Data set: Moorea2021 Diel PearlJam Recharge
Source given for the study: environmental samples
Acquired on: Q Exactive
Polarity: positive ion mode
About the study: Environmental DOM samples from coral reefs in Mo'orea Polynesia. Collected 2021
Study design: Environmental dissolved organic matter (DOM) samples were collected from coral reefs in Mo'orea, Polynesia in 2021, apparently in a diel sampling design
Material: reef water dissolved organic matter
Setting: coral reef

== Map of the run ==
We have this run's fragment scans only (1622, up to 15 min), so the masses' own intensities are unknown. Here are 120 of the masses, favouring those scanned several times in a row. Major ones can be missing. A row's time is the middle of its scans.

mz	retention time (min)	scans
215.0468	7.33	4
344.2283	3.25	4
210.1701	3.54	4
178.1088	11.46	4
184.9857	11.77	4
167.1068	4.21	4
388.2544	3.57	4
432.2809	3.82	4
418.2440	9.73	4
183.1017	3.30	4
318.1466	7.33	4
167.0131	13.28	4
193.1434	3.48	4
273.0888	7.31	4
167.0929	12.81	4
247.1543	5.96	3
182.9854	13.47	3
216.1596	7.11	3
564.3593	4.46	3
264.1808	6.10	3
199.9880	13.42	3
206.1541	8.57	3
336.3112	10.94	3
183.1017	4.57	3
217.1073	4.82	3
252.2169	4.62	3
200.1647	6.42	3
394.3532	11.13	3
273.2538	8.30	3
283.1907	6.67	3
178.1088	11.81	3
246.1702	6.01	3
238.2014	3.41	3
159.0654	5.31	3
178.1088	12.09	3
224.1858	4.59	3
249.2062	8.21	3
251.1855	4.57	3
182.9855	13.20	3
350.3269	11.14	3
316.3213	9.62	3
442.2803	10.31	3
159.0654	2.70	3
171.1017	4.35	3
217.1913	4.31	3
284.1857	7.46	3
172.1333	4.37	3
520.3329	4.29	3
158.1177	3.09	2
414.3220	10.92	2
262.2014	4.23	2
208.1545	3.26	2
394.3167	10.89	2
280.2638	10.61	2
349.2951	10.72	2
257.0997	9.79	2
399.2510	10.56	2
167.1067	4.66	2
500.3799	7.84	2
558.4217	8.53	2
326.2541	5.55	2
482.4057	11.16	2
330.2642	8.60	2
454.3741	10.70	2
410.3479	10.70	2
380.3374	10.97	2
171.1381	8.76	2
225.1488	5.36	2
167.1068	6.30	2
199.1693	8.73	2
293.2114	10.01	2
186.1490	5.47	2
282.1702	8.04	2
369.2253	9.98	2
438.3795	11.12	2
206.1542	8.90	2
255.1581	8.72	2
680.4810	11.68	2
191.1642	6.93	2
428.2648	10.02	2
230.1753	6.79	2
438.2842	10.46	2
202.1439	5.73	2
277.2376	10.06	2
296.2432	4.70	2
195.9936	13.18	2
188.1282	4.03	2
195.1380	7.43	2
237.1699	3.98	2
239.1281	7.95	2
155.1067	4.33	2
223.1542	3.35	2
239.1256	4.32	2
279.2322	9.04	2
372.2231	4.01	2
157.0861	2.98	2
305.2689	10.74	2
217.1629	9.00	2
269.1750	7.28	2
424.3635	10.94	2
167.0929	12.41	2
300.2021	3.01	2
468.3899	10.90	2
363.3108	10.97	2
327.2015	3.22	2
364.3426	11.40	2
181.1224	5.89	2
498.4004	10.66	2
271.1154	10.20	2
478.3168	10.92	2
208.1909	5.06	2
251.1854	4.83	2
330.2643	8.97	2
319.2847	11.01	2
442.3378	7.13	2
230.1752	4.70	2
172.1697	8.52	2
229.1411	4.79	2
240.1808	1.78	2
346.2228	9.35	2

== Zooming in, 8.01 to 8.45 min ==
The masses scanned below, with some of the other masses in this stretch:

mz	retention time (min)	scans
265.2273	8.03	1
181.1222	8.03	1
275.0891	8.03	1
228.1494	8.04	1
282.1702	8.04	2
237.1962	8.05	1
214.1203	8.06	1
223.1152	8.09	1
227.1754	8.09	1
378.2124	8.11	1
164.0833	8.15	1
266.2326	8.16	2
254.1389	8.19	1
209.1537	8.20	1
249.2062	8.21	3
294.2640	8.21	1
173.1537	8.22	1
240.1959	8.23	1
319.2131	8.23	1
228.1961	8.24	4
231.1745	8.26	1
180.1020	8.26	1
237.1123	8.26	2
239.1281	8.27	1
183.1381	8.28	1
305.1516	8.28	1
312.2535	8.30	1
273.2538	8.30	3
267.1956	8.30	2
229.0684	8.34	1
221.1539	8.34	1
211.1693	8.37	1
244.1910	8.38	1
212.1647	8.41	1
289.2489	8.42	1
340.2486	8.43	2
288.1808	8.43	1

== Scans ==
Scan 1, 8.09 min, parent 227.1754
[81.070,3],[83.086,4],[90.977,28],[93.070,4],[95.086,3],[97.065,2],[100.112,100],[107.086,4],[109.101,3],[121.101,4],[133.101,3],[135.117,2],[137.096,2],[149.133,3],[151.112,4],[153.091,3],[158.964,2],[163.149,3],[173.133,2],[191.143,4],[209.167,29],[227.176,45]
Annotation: Likely formula C12H22N2O2 ([M+H]+, ion C12H23N2O2+). (p = 0.85).
Peak assignments:
- 227.176 = precursor
- 151.112 = C10H15O+
- 121.101 = C9H13+
- 100.112 = C6H14N+
- 83.086 = C6H11+

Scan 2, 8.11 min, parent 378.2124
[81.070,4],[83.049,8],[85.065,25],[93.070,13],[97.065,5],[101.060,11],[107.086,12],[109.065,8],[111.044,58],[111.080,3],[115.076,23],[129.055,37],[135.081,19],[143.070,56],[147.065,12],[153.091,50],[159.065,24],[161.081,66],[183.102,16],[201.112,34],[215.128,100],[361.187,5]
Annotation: Likely formula C17H28O8 ([M+NH4]+, ion C17H32NO8+). (p = 0.97). Class: Carboxylic acids and derivatives.
Peak assignments:
- 361.187 = C17H29O8+
- 215.128 = C11H19O4+
- 201.112 = C10H17O4+
- 183.102 = C10H15O3+
- 161.081 = C7H13O4+
- 159.065 = C7H11O4+
- 153.091 = C9H13O2+
- 147.065 = C6H11O4+
- 143.070 = C7H11O3+
- 135.081 = C9H11O+
- 129.055 = C6H9O3+
- 115.076 = C6H11O2+
- 111.044 = C6H7O2+
- 109.065 = C7H9O+
- 107.086 = C8H11+
- 101.060 = C5H9O2+
- 97.065 = C6H9O+
- 93.070 = C7H9+
- 85.065 = C5H9O+
- 83.049 = C5H7O+
Candidates for C17H28O8 [M+NH4]+, with the chance of each:
- 0.07 COC(=O)CCCCC(=O)OCCCCOC(=O)CCCCC(=O)O (in silico)
- 0.04 O=C(O)CCCCCC(=O)OCCCCOC(=O)CCCCC(=O)O (in silico)
- 0.89 other

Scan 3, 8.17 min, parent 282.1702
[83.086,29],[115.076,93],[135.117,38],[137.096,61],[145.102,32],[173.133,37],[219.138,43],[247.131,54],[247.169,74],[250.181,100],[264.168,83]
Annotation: Best ion formula, uncertain: C15H24NO4+. (p = 0.86).
Peak assignments:
- 219.138 = C14H19O2+
- 173.133 = C13H17+
- 145.102 = C11H13+
- 137.096 = C9H13O+
- 135.117 = C10H15+
- 115.076 = C6H11O2+
- 83.086 = C6H11+
Candidates for C15H20O4 [M+NH4]+, with the chance of each:
- 0.20 CC1=CC2OC(=O)C(C)C2CCC(C(=O)O)=CCC1
- 0.80 other

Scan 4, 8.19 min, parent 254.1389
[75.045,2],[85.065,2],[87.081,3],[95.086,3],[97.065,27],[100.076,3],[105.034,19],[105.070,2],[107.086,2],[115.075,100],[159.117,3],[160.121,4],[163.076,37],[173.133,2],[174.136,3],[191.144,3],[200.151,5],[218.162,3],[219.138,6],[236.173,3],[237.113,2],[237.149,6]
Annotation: Likely formula C13H16O4 ([M+NH4]+, ion C13H20NO4+). (p = 0.97). Class: Benzene and substituted derivatives.
Peak assignments:
- 163.076 = C10H11O2+
- 115.075 = C6H11O2+
- 105.034 = C7H5O+
- 97.065 = C6H9O+

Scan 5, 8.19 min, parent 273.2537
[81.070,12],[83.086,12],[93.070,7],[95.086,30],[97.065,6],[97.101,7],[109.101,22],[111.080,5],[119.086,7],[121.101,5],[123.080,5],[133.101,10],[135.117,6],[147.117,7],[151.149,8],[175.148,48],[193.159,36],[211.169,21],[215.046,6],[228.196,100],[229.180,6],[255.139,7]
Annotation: Neutral losses: C2H7N to 228.196. Fragments with one fitting formula: 109.101 C8H13+, 97.101 C7H13+, 95.086 C7H11+, 83.086 C6H11+, 81.070 C6H9+. Candidate ion formulas, none certain: C15H33N2O2+, score 0.14.

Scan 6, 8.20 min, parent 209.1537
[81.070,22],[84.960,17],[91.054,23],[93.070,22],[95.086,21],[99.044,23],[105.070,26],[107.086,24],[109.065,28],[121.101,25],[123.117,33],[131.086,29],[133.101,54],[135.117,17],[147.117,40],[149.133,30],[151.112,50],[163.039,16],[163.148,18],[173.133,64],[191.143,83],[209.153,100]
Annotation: Ion formula C13H21O2+; adduct and structure open. (p = 1.00).
Peak assignments:
- 209.153 = precursor
- 191.143 = C13H19O+
- 173.133 = C13H17+
- 163.148 = C12H19+
- 151.112 = C10H15O+
- 149.133 = C11H17+
- 147.117 = C11H15+
- 135.117 = C10H15+
- 133.101 = C10H13+
- 131.086 = C10H11+
- 123.117 = C9H15+
- 121.101 = C9H13+
- 109.065 = C7H9O+
- 107.086 = C8H11+
- 105.070 = C8H9+
- 99.044 = C5H7O2+
- 95.086 = C7H11+
- 93.070 = C7H9+
- 91.054 = C7H7+
- 81.070 = C6H9+

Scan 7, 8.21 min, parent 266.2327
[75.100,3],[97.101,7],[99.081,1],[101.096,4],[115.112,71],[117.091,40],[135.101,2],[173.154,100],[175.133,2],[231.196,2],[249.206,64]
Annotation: Likely Tri(propylene glycol) butyl ether, CCCCOCC(C)OCC(C)OCC(C)O (C13H28O4, [M+NH4]+). (p = 0.71). Class: Organooxygen compounds.
Peak assignments:
- 249.206 = C13H29O4+
- 173.154 = C10H21O2+ (piece *C(C)COC(C)COCCCC)
- 117.091 = C6H13O2+ (piece *CC(C)OCC(C)O)
- 115.112 = C7H15O+ (piece *C(C)COCCCC)
- 101.096 = C6H13O+
- 97.101 = C7H13+
Candidates for C13H28O4 [M+NH4]+, with the chance of each:
- 0.71 Tri(propylene glycol) butyl ether, CCCCOCC(C)OCC(C)OCC(C)O
- 0.08 3-[3-(3-butoxypropoxy)propoxy]propan-1-ol, CCCCOCCCOCCCOCCCO
- 0.21 other

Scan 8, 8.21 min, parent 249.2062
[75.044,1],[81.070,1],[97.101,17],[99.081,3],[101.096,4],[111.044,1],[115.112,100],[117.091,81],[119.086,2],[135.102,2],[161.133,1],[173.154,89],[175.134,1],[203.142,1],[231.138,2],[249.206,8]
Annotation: Elutes with scan 7, and the two masses fit one molecule, C13H28O4, as [M+NH4]+ there and [M+H]+ here. The ion is then C13H29O4+.
Peak assignments:
- 249.206 = precursor
- 173.154 = C10H21O2+
- 117.091 = C6H13O2+
- 115.112 = C7H15O+
- 101.096 = C6H13O+
- 97.101 = C7H13+

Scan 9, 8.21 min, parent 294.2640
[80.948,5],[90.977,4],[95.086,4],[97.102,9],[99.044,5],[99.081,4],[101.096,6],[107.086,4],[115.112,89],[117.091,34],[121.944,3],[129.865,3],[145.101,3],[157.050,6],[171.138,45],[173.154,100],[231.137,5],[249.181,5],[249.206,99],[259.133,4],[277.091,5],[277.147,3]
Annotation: Likely formula C15H32O4 ([M+NH4]+, ion C15H36NO4+). (p = 0.89).
Peak assignments:
- 249.206 = C13H29O4+
- 117.091 = C6H13O2+
- 115.112 = C7H15O+
- 101.096 = C6H13O+
- 99.044 = C5H7O2+
- 97.102 = C7H13+
Candidates for C15H32O4 [M+NH4]+, with the chance of each:
- 0.11 1-[2-[2-(2-ethoxypropoxy)propoxy]propoxy]butane, CCCCOCC(C)OCC(C)OCC(C)OCC
- 0.89 other

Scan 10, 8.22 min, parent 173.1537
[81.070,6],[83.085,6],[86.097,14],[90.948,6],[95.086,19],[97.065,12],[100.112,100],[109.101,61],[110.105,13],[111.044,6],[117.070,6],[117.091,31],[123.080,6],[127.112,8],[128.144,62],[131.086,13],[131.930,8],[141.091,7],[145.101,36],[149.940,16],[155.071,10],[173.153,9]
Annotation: Neutral losses: C4H8 to 117.091. Fragments with one fitting formula: 128.144 C8H18N+, 127.112 C8H15O+, 117.091 C6H13O2+, 100.112 C6H14N+, 83.085 C6H11+.

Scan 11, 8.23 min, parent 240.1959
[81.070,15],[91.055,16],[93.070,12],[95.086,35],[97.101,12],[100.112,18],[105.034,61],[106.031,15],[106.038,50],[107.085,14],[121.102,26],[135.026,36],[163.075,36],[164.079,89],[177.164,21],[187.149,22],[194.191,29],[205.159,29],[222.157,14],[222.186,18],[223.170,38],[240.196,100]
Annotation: Ion formula C14H26NO2+; adduct and structure open. (p = 0.98).
Peak assignments:
- 240.196 = precursor
- 223.170 = C14H23O2+
- 222.186 = C14H24NO+
- 205.159 = C14H21O+
- 194.191 = C13H24N+
- 187.149 = C14H19+
- 177.164 = C13H21+
- 121.102 = C9H13+
- 107.085 = C8H11+
- 105.034 = C7H5O+
- 100.112 = C6H14N+
- 97.101 = C7H13+
- 95.086 = C7H11+
- 93.070 = C7H9+
- 91.055 = C7H7+
- 81.070 = C6H9+

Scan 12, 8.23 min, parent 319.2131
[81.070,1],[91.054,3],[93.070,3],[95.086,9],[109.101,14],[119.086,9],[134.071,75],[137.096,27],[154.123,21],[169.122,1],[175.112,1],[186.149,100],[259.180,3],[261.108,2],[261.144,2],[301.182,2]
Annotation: Best ion formula, uncertain: C17H27N4O2+. This ion alone may not settle the call. (p = 0.75).
Peak assignments:
- 186.149 = C10H20NO2+
- 154.123 = C9H16NO+
- 137.096 = C9H13O+
- 134.071 = C7H8N3+
- 119.086 = C9H11+
- 109.101 = C8H13+
- 95.086 = C7H11+

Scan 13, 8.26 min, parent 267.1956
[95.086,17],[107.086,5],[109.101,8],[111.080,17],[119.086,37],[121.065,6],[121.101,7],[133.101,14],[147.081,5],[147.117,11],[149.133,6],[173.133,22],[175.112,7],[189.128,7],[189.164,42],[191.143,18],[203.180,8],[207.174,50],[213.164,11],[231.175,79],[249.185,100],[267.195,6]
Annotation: Ion formula C16H27O3+; adduct and structure open. (p = 1.00).
Peak assignments:
- 267.195 = precursor
- 249.185 = C16H25O2+
- 231.175 = C16H23O+
- 213.164 = C16H21+
- 207.174 = C14H23O+
- 203.180 = C15H23+
- 191.143 = C13H19O+
- 189.164 = C14H21+
- 189.128 = C13H17O+
- 173.133 = C13H17+
- 149.133 = C11H17+
- 147.117 = C11H15+
- 133.101 = C10H13+
- 121.101 = C9H13+
- 121.065 = C8H9O+
- 119.086 = C9H11+
- 111.080 = C7H11O+
- 109.101 = C8H13+
- 107.086 = C8H11+
- 95.086 = C7H11+

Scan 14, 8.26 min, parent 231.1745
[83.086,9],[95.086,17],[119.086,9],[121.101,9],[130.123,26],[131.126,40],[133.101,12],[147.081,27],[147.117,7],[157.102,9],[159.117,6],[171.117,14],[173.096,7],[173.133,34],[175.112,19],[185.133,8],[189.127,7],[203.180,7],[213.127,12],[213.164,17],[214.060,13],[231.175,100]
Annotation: Ion formula C16H23O+; adduct and structure open. (p = 1.00).
Peak assignments:
- 231.175 = precursor
- 213.164 = C16H21+
- 203.180 = C15H23+
- 189.127 = C13H17O+
- 185.133 = C14H17+
- 175.112 = C12H15O+
- 173.133 = C13H17+
- 173.096 = C12H13O+
- 171.117 = C13H15+
- 159.117 = C12H15+
- 157.102 = C12H13+
- 147.117 = C11H15+
- 147.081 = C10H11O+
- 133.101 = C10H13+
- 121.101 = C9H13+
- 119.086 = C9H11+
- 95.086 = C7H11+
- 83.086 = C6H11+

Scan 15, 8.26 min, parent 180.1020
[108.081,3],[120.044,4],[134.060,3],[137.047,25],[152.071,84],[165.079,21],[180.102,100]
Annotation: [M+H]+ of C10H13NO2; best candidate, uncertain: ethyl 4-(methylamino)benzoate, CCOC(=O)c1ccc(NC)cc1. (p = 0.54). Class: Benzene and substituted derivatives.
Peak assignments:
- 180.102 = precursor
- 165.079 = C9H11NO2+•
- 152.071 = C8H10NO2+
- 137.047 = C7H7NO2+•
- 120.044 = C7H6NO+
Candidates for C10H13NO2 [M+H]+, with the chance of each:
- 0.54 ethyl 4-(methylamino)benzoate, CCOC(=O)c1ccc(NC)cc1
- 0.46 other

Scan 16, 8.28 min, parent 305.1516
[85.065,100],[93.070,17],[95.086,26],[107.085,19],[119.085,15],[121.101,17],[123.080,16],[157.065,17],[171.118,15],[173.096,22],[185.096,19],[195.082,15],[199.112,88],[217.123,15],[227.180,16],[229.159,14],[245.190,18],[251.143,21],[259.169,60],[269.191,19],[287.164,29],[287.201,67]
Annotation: Best ion formula, uncertain: C16H26KO3+. This ion alone may not settle the call.

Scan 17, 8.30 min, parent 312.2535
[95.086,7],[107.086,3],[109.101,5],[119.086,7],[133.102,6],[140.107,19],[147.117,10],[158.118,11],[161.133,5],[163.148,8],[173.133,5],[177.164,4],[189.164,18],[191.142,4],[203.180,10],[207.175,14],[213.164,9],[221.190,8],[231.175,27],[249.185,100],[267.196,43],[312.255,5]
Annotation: Likely formula C18H30O3 ([M+NH4]+, ion C18H34NO3+). (p = 0.88).
Peak assignments:
- 312.255 = precursor
- 267.196 = C16H27O3+
- 249.185 = C16H25O2+
- 231.175 = C16H23O+
- 221.190 = C15H25O+
- 213.164 = C16H21+
- 207.175 = C14H23O+
- 203.180 = C15H23+
- 163.148 = C12H19+
- 161.133 = C12H17+
- 158.118 = C8H16NO2+
- 147.117 = C11H15+
- 133.102 = C10H13+
- 119.086 = C9H11+
- 109.101 = C8H13+
- 95.086 = C7H11+

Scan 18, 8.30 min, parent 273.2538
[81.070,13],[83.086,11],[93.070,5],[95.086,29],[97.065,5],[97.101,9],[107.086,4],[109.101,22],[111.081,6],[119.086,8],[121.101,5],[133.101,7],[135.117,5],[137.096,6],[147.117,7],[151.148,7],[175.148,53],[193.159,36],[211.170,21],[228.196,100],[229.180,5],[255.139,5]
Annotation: Neutral losses: C2H7N to 228.196. Fragments with one fitting formula: 151.148 C11H19+, 109.101 C8H13+, 97.101 C7H13+, 95.086 C7H11+, 83.086 C6H11+, 81.070 C6H9+. Candidate ion formulas, none certain: C15H33N2O2+, score 0.13.

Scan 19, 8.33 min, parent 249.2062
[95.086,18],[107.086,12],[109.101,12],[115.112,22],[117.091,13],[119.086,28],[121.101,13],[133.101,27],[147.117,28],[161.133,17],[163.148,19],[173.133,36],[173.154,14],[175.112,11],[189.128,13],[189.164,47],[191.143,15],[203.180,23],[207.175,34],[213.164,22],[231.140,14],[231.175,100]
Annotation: Elutes with scan 7, and the two masses fit one molecule, C13H28O4, as [M+NH4]+ there and [M+H]+ here. That would make the ion C13H29O4+.

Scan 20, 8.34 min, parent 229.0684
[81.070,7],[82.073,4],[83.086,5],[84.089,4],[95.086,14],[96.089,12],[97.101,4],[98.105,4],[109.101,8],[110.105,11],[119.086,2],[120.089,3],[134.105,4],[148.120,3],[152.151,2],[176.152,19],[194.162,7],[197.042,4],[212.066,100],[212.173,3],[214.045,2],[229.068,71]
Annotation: Best ion formula, uncertain: C14H13OS+. (p = 0.65).
Peak assignments:
- 229.068 = precursor
- 212.066 = C14H12S+•
- 81.070 = C6H9+

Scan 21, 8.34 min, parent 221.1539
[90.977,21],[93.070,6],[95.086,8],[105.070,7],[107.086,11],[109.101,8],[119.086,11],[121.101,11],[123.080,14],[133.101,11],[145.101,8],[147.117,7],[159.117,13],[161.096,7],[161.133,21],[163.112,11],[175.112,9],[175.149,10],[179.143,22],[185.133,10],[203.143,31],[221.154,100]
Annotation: Ion formula C14H21O2+; adduct and structure open. (p = 1.00).
Peak assignments:
- 221.154 = precursor
- 203.143 = C14H19O+
- 185.133 = C14H17+
- 179.143 = C12H19O+
- 175.149 = C13H19+
- 175.112 = C12H15O+
- 163.112 = C11H15O+
- 161.133 = C12H17+
- 161.096 = C11H13O+
- 159.117 = C12H15+
- 147.117 = C11H15+
- 145.101 = C11H13+
- 133.101 = C10H13+
- 123.080 = C8H11O+
- 121.101 = C9H13+
- 119.086 = C9H11+
- 109.101 = C8H13+
- 107.086 = C8H11+
- 105.070 = C8H9+
- 95.086 = C7H11+
- 93.070 = C7H9+

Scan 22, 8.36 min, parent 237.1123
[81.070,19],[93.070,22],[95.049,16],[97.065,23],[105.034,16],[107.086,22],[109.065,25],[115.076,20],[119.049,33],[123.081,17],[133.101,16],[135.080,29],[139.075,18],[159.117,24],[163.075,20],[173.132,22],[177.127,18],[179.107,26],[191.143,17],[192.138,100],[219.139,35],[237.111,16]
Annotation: Comes out with scan 4, and together they fit one molecule, C13H16O4, as [M+NH4]+ there and [M+H]+ here. So this ion is probably C13H17O4+.
Peak assignments:
- 237.111 = precursor
- 179.107 = C11H15O2+
- 163.075 = C10H11O2+
- 159.117 = C12H15+
- 139.075 = C8H11O2+
- 135.080 = C9H11O+
- 133.101 = C10H13+
- 123.081 = C8H11O+
- 119.049 = C8H7O+
- 115.076 = C6H11O2+
- 109.065 = C7H9O+
- 107.086 = C8H11+
- 105.034 = C7H5O+
- 97.065 = C6H9O+
- 95.049 = C6H7O+
- 93.070 = C7H9+
- 81.070 = C6H9+

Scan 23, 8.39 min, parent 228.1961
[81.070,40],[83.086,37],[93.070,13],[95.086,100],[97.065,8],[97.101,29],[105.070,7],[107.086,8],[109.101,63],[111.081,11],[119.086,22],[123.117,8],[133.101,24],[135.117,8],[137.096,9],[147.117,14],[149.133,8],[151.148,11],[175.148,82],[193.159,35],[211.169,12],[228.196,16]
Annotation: Ion formula C13H26NO2+; adduct and structure open. (p = 1.00). Class: Fatty Acyls.
Peak assignments:
- 228.196 = precursor
- 211.169 = C13H23O2+
- 193.159 = C13H21O+
- 175.148 = C13H19+
- 151.148 = C11H19+
- 149.133 = C11H17+
- 147.117 = C11H15+
- 135.117 = C10H15+
- 133.101 = C10H13+
- 123.117 = C9H15+
- 119.086 = C9H11+
- 111.081 = C7H11O+
- 109.101 = C8H13+
- 107.086 = C8H11+
- 105.070 = C8H9+
- 97.101 = C7H13+
- 97.065 = C6H9O+
- 95.086 = C7H11+
- 93.070 = C7H9+
- 83.086 = C6H11+
- 81.070 = C6H9+

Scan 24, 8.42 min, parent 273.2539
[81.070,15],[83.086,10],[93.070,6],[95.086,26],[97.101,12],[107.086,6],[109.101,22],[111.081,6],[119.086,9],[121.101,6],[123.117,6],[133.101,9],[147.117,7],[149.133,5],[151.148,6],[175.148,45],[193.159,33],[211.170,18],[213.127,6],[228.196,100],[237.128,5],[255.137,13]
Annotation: Neutral losses: C2H7N to 228.196. Fragments with one fitting formula: 151.148 C11H19+, 123.117 C9H15+, 109.101 C8H13+, 97.101 C7H13+, 95.086 C7H11+, 83.086 C6H11+, 81.070 C6H9+. Candidate ion formulas, none certain: C15H33N2O2+, score 0.13.

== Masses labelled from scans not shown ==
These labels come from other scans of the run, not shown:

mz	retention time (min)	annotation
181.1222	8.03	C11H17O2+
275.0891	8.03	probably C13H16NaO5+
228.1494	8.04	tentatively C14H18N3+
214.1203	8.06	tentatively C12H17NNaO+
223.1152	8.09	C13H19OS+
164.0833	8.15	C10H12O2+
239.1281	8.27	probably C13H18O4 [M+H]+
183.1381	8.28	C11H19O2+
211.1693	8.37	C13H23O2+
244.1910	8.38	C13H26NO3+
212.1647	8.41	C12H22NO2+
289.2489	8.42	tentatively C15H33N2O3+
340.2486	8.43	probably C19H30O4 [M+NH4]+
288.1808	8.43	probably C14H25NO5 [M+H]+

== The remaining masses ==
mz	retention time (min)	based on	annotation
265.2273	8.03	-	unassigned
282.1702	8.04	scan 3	tentatively C15H24NO4+
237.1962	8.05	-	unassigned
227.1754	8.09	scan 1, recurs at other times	probably C12H22N2O2 [M+H]+ (perhaps background, or a peak's tail)
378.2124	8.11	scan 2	probably C17H28O8 [M+NH4]+
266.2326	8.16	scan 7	likely Tri(propylene glycol) butyl ether, C13H28O4 [M+NH4]+, usually a lab contaminant
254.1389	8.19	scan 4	probably C13H16O4 [M+NH4]+
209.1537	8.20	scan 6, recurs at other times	C13H21O2+ (perhaps background, or a peak's tail)
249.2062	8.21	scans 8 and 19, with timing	probably [M+H]+ of the molecule that gives 266.2326 (likely Tri(propylene glycol) butyl ether), usually a lab contaminant
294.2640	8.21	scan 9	probably C15H32O4 [M+NH4]+
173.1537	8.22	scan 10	unassigned
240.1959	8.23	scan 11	C14H26NO2+
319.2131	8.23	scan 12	tentatively C17H27N4O2+
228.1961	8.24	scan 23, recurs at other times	C13H26NO2+ (perhaps background, or a peak's tail)
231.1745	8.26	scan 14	C16H23O+
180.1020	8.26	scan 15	tentatively ethyl 4-(methylamino)benzoate, C10H13NO2 [M+H]+
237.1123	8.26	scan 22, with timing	probably [M+H]+ of the molecule that gives 254.1389 (C13H16O4)
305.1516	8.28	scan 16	tentatively C16H26KO3+
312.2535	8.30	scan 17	probably C18H30O3 [M+NH4]+
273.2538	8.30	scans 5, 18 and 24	unassigned
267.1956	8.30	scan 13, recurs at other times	C16H27O3+ (perhaps background, or a peak's tail)
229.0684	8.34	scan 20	tentatively C14H13OS+
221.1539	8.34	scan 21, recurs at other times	C14H21O2+ (perhaps background, or a peak's tail)

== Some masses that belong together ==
- At 8.16 min, 2 masses probably come from one molecule, likely Tri(propylene glycol) butyl ether (C13H28O4), usually a lab contaminant: 266.2326 [M+NH4]+ and 249.2062 [M+H]+.
- At 8.19 min, 2 masses probably come from one molecule, C13H16O4: 254.1389 [M+NH4]+ and 237.1123 [M+H]+.